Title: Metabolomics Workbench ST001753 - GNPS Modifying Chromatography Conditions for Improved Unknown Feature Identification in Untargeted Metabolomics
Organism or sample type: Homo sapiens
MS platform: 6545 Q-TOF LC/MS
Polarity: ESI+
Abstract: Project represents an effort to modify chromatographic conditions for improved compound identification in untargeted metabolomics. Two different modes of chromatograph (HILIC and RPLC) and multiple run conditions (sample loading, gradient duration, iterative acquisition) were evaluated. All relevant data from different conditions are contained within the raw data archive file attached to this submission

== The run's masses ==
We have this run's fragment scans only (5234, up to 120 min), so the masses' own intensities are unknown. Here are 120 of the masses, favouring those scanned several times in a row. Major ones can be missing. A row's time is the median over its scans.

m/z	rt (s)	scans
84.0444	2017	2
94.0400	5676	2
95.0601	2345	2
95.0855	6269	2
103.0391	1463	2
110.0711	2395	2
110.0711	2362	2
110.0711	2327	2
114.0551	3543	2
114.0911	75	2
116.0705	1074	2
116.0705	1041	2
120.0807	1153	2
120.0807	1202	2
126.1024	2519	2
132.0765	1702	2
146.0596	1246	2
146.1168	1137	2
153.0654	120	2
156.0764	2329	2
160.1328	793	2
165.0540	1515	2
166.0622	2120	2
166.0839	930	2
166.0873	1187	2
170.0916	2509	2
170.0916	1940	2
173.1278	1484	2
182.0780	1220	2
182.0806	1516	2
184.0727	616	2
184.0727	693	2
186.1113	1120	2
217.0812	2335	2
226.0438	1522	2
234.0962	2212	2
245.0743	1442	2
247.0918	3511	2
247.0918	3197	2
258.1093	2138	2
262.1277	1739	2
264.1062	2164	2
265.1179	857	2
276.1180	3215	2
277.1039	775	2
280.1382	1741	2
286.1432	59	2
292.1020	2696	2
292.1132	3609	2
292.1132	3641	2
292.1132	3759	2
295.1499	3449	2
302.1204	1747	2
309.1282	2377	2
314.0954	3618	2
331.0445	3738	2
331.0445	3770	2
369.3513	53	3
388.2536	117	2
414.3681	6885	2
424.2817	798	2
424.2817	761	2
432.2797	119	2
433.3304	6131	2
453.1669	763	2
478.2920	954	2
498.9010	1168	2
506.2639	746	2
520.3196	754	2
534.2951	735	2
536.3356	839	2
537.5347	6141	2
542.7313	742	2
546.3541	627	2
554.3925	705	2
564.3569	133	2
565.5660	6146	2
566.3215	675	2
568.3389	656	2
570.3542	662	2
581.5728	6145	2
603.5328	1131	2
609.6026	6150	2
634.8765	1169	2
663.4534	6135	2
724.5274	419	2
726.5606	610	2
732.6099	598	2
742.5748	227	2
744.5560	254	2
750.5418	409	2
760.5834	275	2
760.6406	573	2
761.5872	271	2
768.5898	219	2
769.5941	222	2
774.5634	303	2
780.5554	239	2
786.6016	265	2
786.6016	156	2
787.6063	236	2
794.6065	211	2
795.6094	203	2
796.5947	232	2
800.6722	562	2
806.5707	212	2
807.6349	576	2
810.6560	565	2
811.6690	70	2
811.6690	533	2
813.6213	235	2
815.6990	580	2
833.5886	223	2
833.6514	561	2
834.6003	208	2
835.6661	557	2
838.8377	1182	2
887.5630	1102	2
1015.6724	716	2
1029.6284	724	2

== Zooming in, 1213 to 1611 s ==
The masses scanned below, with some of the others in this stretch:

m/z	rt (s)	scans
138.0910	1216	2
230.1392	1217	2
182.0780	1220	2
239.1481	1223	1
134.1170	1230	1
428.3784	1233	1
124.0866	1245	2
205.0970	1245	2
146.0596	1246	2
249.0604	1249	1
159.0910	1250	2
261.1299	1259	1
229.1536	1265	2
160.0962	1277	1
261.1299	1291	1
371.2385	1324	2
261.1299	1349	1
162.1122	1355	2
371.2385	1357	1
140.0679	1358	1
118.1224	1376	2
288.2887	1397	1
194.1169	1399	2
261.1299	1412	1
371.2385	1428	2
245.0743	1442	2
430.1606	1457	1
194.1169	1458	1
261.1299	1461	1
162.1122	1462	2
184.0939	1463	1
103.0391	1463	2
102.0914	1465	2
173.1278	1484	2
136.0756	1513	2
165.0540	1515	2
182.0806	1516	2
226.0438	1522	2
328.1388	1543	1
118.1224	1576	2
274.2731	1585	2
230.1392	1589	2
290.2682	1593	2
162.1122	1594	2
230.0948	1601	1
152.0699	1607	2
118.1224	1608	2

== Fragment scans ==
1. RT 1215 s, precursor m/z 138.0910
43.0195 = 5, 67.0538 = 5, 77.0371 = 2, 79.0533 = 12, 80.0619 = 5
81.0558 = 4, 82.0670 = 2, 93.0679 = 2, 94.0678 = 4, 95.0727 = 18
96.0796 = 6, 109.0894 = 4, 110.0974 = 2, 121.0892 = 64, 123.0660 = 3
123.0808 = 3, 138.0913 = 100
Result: Composition C8H12NO+; not identified further.
Ranked candidates:
- 2,4,6-Trimethylpyridine 1-oxide, Cc1cc(C)[n+]([O-])c(C)c1 as [M+H]+: 0.17
- 1-hydroxy-3,4,5-trimethylpyridin-1-ium, Cc1c[n+](O)cc(C)c1C as [M]+: 0.09
- 1-hydroxy-2,3,4-trimethylpyridin-1-ium, Cc1cc[n+](O)c(C)c1C as [M]+: 0.09
- 1-hydroxy-2,3,6-trimethylpyridin-1-ium, Cc1ccc(C)[n+](O)c1C as [M]+: 0.08
- 2,4,5-trimethyl-1-oxidopyridin-1-ium, Cc1cc(C)[n+]([O-])cc1C as [M+H]+: 0.04
- other: 0.53
Annotated peaks:
- m/z 138.0913 precursor
- m/z 121.0892 C8H11N+•
- m/z 79.0533 C6H7+ (loss of C2H5NO)
- m/z 67.0538 C5H7+ (loss of C3H5NO)

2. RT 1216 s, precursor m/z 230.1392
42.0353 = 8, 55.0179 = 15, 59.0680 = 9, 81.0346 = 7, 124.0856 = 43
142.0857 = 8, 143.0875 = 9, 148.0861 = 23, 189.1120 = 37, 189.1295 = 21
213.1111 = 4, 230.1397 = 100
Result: Composition C12H16N5+; not identified further. A better scan would help confirm this.

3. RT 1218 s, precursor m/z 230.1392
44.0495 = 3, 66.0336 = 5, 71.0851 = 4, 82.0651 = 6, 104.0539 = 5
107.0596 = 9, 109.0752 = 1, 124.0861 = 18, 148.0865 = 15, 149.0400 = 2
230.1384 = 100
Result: Composition C12H16N5+; not identified further. Likely class: Diazines.
Annotated peaks:
- m/z 230.1384 precursor
- m/z 148.0865 C8H10N3+ (loss of C4H6N2)
- m/z 124.0861 C6H10N3+ (loss of C6H6N2)
- m/z 109.0752 C6H9N2+ (loss of C6H7N3)
- m/z 107.0596 C6H7N2+ (loss of C6H9N3)
- m/z 82.0651 C5H8N+ (loss of C7H8N4)
- m/z 71.0851 C5H11+ (loss of C7H5N5)
- m/z 66.0336 C4H4N+ (loss of C8H12N4)
- m/z 44.0495 C2H6N+ (loss of C10H10N4)

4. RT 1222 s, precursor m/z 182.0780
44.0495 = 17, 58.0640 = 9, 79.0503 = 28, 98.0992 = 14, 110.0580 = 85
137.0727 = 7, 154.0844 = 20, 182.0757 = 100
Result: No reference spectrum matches. No formula scored well. Precursor loses CO to 154.0844. Small ions: 44.0495 C2H6N+.

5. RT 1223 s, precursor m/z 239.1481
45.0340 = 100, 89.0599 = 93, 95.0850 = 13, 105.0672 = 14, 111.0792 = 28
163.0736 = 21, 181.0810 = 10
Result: [M+H]+ of C10H22O6, probably pentaethylene glycol, OCCOCCOCCOCCOCCO. Likely class: Organooxygen compounds.
Ranked candidates for C10H22O6 [M+H]+:
- pentaethylene glycol, OCCOCCOCCOCCOCCO: 0.73
- other: 0.27
Annotated peaks:
- m/z 95.0850 C7H11+
- m/z 89.0599 C4H9O2+ (*CCOCCO)
- m/z 45.0340 C2H5O+ (loss of C8H18O5)

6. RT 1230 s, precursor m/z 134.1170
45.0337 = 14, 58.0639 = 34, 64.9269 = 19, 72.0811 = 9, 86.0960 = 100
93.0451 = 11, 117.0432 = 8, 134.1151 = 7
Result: Likely formula C6H15NO2 ([M+H]+, ion C6H16NO2+).
Annotated peaks:
- m/z 86.0960 C5H12N+ (loss of CH4O2)
- m/z 72.0811 C4H10N+ (loss of C2H6O2)
- m/z 45.0337 C2H5O+ (loss of C4H11NO)

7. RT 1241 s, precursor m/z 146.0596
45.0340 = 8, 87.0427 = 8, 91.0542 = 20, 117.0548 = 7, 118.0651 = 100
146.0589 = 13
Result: Composition C9H8NO+; not identified further.
Annotated peaks:
- m/z 146.0589 precursor
- m/z 118.0651 C8H8N+ (loss of CO)
- m/z 91.0542 C7H7+ (loss of C2HNO)

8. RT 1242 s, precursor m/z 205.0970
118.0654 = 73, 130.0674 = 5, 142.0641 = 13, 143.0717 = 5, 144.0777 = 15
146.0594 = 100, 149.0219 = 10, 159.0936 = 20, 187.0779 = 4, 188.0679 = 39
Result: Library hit: Tryptophan; C11H12N2O2; [M+H]+; NC(Cc1c[nH]c2ccccc12)C(=O)O. Class: Organoheterocyclic compounds > Indoles and derivatives.
Annotated peaks:
- m/z 146.0594 C9H8NO+ (loss of C2H5NO)
- m/z 142.0641 C10H8N+ (loss of CH5NO2)
- m/z 118.0654 C8H8N+ (*c1c[nH]c2ccccc12)

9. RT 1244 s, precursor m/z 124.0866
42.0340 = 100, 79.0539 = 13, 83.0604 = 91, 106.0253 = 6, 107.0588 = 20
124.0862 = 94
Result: Composition C6H10N3+; not identified further.
Annotated peaks:
- m/z 124.0862 precursor
- m/z 83.0604 C4H7N2+ (loss of C2H3N)
- m/z 42.0340 C2H4N+ (loss of C4H6N2)

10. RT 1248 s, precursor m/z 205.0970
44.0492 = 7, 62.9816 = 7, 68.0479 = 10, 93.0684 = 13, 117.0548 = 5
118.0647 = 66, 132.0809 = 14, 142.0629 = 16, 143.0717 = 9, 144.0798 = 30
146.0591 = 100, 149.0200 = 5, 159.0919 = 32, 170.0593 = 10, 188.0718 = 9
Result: Tryptophan, C11H12N2O2, [M+H]+, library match (level 2). SMILES NC(Cc1c[nH]c2ccccc12)C(=O)O. Compound class: Organoheterocyclic compounds / Indoles and derivatives.
Annotated peaks:
- m/z 170.0593 C11H8NO+ (loss of H2O + NH3)
- m/z 159.0919 C10H11N2+ tryptophan immonium
- m/z 146.0591 C9H8NO+ (loss of C2H5NO)
- m/z 144.0798 C10H10N+ (loss of CH3NO2)
- m/z 132.0809 C9H10N+ (*Cc1c[nH]c2ccccc12)
- m/z 118.0647 C8H8N+ (*c1c[nH]c2ccccc12)

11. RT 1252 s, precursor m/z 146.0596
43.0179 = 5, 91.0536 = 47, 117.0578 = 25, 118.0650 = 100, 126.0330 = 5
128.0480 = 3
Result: Composition C9H8NO+; not identified further. Possibly formed in the source.
Annotated peaks:
- m/z 118.0650 C8H8N+ (loss of CO)
- m/z 117.0578 C8H7N+•
- m/z 91.0536 C7H7+ (loss of C2HNO)
- m/z 43.0179 C2H3O+ (loss of C7H5N)

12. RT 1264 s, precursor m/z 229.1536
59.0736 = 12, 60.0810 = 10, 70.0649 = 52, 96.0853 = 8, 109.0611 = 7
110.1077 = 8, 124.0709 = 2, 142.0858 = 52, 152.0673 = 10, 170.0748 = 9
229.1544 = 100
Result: Composition C11H21N2O3+; not identified further. Likely class: Carboxylic acids and derivatives.
Annotated peaks:
- m/z 229.1544 precursor
- m/z 142.0858 C7H12NO2+ (loss of C4H9NO)
- m/z 109.0611 C2H9N2O3+ (loss of C9H12)
- m/z 70.0649 C4H8N+ (loss of C7H13NO3)
- m/z 60.0810 C3H10N+ (loss of C8H11NO3)

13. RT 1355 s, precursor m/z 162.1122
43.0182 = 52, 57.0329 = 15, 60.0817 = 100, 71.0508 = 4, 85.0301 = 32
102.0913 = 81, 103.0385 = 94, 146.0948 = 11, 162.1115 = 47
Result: Composition C7H16NO3+; not identified further. Likely class: Organonitrogen compounds.
Annotated peaks:
- m/z 162.1115 precursor
- m/z 103.0385 C4H7O3+ (loss of C3H9N)
- m/z 102.0913 C5H12NO+ (loss of C2H4O2)
- m/z 57.0329 C3H5O+ (loss of C4H11NO2)
- m/z 43.0182 C2H3O+ (loss of C5H13NO2)

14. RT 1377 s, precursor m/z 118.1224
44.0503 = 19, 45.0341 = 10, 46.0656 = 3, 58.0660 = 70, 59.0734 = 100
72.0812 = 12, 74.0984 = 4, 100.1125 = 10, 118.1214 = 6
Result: Composition C6H16NO+; not identified further. Likely class: Organonitrogen compounds.
Annotated peaks:
- m/z 118.1214 precursor
- m/z 100.1125 C6H14N+ (loss of H2O)
- m/z 72.0812 C4H10N+ (loss of C2H6O)
- m/z 58.0660 C3H8N+ (loss of C3H8O)
- m/z 45.0341 C2H5O+ (loss of C4H11N)
- m/z 44.0503 C2H6N+ (loss of C4H10O)

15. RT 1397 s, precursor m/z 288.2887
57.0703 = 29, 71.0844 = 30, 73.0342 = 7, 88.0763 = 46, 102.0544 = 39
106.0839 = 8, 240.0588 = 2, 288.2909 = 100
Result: Composition C17H38NO2+; not identified further.

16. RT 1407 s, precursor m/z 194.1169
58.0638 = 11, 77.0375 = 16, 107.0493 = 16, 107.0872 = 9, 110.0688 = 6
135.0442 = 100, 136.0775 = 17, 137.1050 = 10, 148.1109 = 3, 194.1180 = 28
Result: Composition C11H16NO2+; not identified further.
Annotated peaks:
- m/z 194.1180 precursor
- m/z 135.0442 C8H7O2+ (loss of C3H9N)
- m/z 107.0493 C7H7O+ (loss of C4H9NO)
- m/z 77.0375 C6H5+ (loss of C5H11NO2)

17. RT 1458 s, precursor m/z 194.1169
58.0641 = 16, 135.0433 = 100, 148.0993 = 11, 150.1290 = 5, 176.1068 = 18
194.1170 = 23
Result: Likely formula C11H15NO2 ([M+H]+, ion C11H16NO2+).
Annotated peaks:
- m/z 194.1170 precursor
- m/z 176.1068 C11H14NO+ (loss of H2O)
- m/z 135.0433 C8H7O2+ (loss of C3H9N)
- m/z 58.0641 C3H8N+ (loss of C8H8O2)

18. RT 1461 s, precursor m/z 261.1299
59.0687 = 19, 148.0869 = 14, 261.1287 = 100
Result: Composition C10H22NaO6+; not identified further. Another ion of the same compound would help confirm this.

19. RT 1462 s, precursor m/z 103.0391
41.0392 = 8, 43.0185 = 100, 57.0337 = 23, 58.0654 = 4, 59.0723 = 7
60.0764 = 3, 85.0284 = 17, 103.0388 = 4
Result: Composition C4H7O3+; not identified further. Possibly formed in the source.
Annotated peaks:
- m/z 103.0388 precursor
- m/z 85.0284 C4H5O2+ (loss of H2O)
- m/z 57.0337 C3H5O+ (loss of CH2O2)
- m/z 43.0185 C2H3O+ (loss of C2H4O2)
- m/z 41.0392 C3H5+ (loss of CH2O3)

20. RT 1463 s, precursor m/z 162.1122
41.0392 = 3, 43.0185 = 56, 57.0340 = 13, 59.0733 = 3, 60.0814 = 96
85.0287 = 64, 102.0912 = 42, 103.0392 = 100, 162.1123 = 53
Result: Composition C7H16NO3+; not identified further. Likely class: Organonitrogen compounds.
Annotated peaks:
- m/z 162.1123 precursor
- m/z 103.0392 C4H7O3+ (loss of C3H9N)
- m/z 102.0912 C5H12NO+ (loss of C2H4O2)
- m/z 85.0287 C4H5O2+
- m/z 60.0814 C3H10N+ (loss of C4H6O3)
- m/z 57.0340 C3H5O+ (loss of C4H11NO2)
- m/z 43.0185 C2H3O+ (loss of C5H13NO2)

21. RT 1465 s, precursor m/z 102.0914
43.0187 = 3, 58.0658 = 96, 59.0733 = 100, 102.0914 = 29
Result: Composition C5H12NO+; not identified further. Possibly formed in the source.
Annotated peaks:
- m/z 102.0914 precursor
- m/z 58.0658 C3H8N+ (loss of C2H4O)

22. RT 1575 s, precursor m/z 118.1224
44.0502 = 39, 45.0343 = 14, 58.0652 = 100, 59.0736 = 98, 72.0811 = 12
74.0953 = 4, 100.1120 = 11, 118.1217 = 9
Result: [M+H]+ of C6H15NO, probably N,N-Diethylethanolamine, CCN(CC)CCO. Likely class: Organonitrogen compounds.
Ranked candidates for C6H15NO [M+H]+:
- N,N-Diethylethanolamine, CCN(CC)CCO: 0.80
- other: 0.20
Annotated peaks:
- m/z 118.1217 precursor
- m/z 100.1120 C6H14N+ (loss of H2O)
- m/z 72.0811 C4H10N+ (loss of C2H6O)
- m/z 58.0652 C3H8N+ (loss of C3H8O)
- m/z 45.0343 C2H5O+ (loss of C4H11N)
- m/z 44.0502 C2H6N+ (loss of C4H10O)

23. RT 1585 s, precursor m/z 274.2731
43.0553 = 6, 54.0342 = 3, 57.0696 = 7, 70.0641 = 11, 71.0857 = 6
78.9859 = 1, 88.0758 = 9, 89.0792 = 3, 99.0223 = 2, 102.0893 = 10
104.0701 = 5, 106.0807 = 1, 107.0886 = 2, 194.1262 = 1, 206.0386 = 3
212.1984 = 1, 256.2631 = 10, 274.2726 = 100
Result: [M+H]+ of C16H35NO2; a weak lead is Lauryldiethanolamine, CCCCCCCCCCCCN(CCO)CCO or something close to it. Likely class: Organonitrogen compounds.
Ranked candidates:
- Lauryldiethanolamine, CCCCCCCCCCCCN(CCO)CCO as [M+H]+: 0.39
- Palmitic acid, CCCCCCCCCCCCCCCC(=O)O as [M+NH4]+: 0.05
- other: 0.56
Annotated peaks:
- m/z 274.2726 precursor
- m/z 256.2631 C16H34NO+ (loss of H2O)
- m/z 104.0701 C4H10NO2+ (loss of C12H26)
- m/z 88.0758 C4H10NO+ (loss of C12H26O)
- m/z 71.0857 C5H11+
- m/z 70.0641 C4H8N+
- m/z 57.0696 C4H9+
- m/z 54.0342 C3H4N+

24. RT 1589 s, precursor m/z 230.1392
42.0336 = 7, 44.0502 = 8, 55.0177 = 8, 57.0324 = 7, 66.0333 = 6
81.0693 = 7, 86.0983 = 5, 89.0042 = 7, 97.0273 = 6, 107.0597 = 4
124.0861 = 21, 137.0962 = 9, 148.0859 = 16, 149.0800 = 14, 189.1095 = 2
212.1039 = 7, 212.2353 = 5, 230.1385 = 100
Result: Tentative composition C11H20NO4+. Possibly formed in the source.
Annotated peaks:
- m/z 230.1385 precursor
- m/z 212.1039 C11H16O4+•
- m/z 149.0800 C6H13O4+ (loss of C5H7N)
- m/z 137.0962 C9H13O+ (loss of C2H7NO3)
- m/z 97.0273 C5H5O2+ (loss of C6H15NO2)
- m/z 81.0693 C6H9+ (loss of C5H11NO4)
- m/z 66.0333 C4H4N+ (loss of C7H16O4)
- m/z 57.0324 C3H5O+ (loss of C8H15NO3)
- m/z 55.0177 C3H3O+ (loss of C8H17NO3)
- m/z 44.0502 C2H6N+ (loss of C9H14O4)
- m/z 42.0336 C2H4N+ (loss of C9H16O4)

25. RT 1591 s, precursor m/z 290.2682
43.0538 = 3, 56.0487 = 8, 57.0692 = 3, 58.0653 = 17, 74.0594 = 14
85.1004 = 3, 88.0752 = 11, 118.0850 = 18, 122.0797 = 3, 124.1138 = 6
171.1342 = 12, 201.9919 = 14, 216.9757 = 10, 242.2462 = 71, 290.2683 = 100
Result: [M+H]+ of C16H35NO3; a weak lead is N,N-bis(2-hydroxyethyl)dodecan-1-amine oxide, CCCCCCCCCCCC[N+]([O-])(CCO)CCO or something close to it. Likely class: Organonitrogen compounds.
Ranked candidates for C16H35NO3 [M+H]+:
- N,N-bis(2-hydroxyethyl)dodecan-1-amine oxide, CCCCCCCCCCCC[N+]([O-])(CCO)CCO: 0.29
- other: 0.71
Annotated peaks:
- m/z 290.2683 precursor
- m/z 242.2462 C15H32NO+ (loss of CH4O2)
- m/z 88.0752 C4H10NO+
- m/z 85.1004 C6H13+
- m/z 74.0594 C3H8NO+
- m/z 58.0653 C3H8N+
- m/z 57.0692 C4H9+
- m/z 56.0487 C3H6N+
- m/z 43.0538 C3H7+

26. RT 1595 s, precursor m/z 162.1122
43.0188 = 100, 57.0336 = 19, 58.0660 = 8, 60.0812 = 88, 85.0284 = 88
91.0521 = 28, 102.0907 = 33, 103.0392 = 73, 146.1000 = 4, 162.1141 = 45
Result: Composition C7H16NO3+; not identified further. Likely class: Organonitrogen compounds.
Annotated peaks:
- m/z 162.1141 precursor
- m/z 103.0392 C4H7O3+ (loss of C3H9N)
- m/z 102.0907 C5H12NO+ (loss of C2H4O2)
- m/z 85.0284 C4H5O2+
- m/z 60.0812 C3H10N+ (loss of C4H6O3)
- m/z 58.0660 C3H8N+ (loss of C4H8O3)
- m/z 57.0336 C3H5O+ (loss of C4H11NO2)

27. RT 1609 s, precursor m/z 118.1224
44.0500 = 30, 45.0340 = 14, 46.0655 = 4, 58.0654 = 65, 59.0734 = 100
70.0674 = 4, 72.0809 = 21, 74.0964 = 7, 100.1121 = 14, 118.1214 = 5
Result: [M+H]+ of C6H15NO, probably N,N-Diethylethanolamine, CCN(CC)CCO. Likely class: Organonitrogen compounds.
Ranked candidates for C6H15NO [M+H]+:
- N,N-Diethylethanolamine, CCN(CC)CCO: 0.80
- other: 0.20
Annotated peaks:
- m/z 118.1214 precursor
- m/z 100.1121 C6H14N+ (loss of H2O)
- m/z 74.0964 C4H12N+ (loss of C2H4O)
- m/z 72.0809 C4H10N+ (loss of C2H6O)
- m/z 58.0654 C3H8N+ (loss of C3H8O)
- m/z 46.0655 C2H8N+ (loss of C4H8O)
- m/z 45.0340 C2H5O+ (loss of C4H11N)
- m/z 44.0500 C2H6N+ (loss of C4H10O)

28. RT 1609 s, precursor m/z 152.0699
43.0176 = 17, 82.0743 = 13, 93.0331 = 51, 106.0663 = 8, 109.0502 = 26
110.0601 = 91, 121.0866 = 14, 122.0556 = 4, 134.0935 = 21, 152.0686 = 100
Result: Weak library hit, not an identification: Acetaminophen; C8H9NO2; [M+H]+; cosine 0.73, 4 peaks. Formula candidates: C8H10NO2+ 0.82. Top candidate: [M+H]+ of C8H9NO2. Under C8H10NO2+: fragments: 110.0601 C6H8NO+, 93.0331 C6H5O+, 43.0176 C2H3O+. Precursor loses C2H2O to 110.0601.

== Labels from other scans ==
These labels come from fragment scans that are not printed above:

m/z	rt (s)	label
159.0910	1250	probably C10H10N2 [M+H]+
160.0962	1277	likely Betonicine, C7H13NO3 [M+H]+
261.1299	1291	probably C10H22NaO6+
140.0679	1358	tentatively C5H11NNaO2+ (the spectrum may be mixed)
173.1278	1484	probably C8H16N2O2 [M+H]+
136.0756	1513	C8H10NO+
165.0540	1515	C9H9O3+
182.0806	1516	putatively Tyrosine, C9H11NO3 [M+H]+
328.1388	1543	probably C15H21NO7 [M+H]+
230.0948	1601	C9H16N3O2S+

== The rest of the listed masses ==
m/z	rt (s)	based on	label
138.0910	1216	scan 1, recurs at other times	C8H12NO+ (perhaps background, or a peak's tail)
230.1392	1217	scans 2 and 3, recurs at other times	probably C12H16N5+ (perhaps background, or a peak's tail)
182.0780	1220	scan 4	no label
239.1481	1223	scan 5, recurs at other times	likely pentaethylene glycol, C10H22O6 [M+H]+, usually a lab contaminant (perhaps background, or a peak's tail)
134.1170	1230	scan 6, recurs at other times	probably C6H15NO2 [M+H]+ (perhaps background, or a peak's tail)
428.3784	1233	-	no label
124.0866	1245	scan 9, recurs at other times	C6H10N3+ (perhaps background, or a peak's tail)
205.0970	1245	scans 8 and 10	putatively Tryptophan, C11H12N2O2 [M+H]+
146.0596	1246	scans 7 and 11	C9H8NO+
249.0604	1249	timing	probably [M+2Na-H]+ of the molecule that gives 205.0970 (putatively Tryptophan)
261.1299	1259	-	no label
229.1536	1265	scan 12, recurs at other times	C11H21N2O3+ (perhaps background, or a peak's tail)
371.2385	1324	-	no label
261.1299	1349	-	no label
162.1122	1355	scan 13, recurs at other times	C7H16NO3+ (perhaps background, or a peak's tail)
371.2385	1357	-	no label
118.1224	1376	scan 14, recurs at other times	C6H16NO+ (perhaps background, or a peak's tail)
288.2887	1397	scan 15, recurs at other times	probably C17H38NO2+ (perhaps background, or a peak's tail)
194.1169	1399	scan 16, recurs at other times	C11H16NO2+ (perhaps background, or a peak's tail)
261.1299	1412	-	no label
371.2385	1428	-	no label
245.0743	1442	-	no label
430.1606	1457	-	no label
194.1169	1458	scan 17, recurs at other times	probably C11H15NO2 [M+H]+ (perhaps background, or a peak's tail)
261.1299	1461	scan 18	probably C10H22NaO6+
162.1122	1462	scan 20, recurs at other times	C7H16NO3+ (perhaps background, or a peak's tail)
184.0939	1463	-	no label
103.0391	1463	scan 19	C4H7O3+
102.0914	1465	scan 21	C5H12NO+
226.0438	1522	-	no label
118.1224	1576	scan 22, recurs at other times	likely N,N-Diethylethanolamine, C6H15NO [M+H]+, usually a lab contaminant (perhaps background, or a peak's tail)
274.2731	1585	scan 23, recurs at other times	tentatively Lauryldiethanolamine or an isomer, C16H35NO2 [M+H]+, usually a lab contaminant (perhaps background, or a peak's tail)
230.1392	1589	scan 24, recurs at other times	tentatively C11H20NO4+ (perhaps background, or a peak's tail)
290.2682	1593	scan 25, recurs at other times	tentatively N,N-bis(2-hydroxyethyl)dodecan-1-amine oxide or an isomer, C16H35NO3 [M+H]+, usually a lab contaminant (perhaps background, or a peak's tail)
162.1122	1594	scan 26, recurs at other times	C7H16NO3+ (perhaps background, or a peak's tail)
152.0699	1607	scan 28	no label
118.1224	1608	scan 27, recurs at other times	likely N,N-Diethylethanolamine, C6H15NO [M+H]+, usually a lab contaminant (perhaps background, or a peak's tail)

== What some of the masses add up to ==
- At 1245 s, 2 masses probably come from one molecule, putatively Tryptophan (C11H12N2O2): 205.0970 [M+H]+ and 249.0604 [M+2Na-H]+.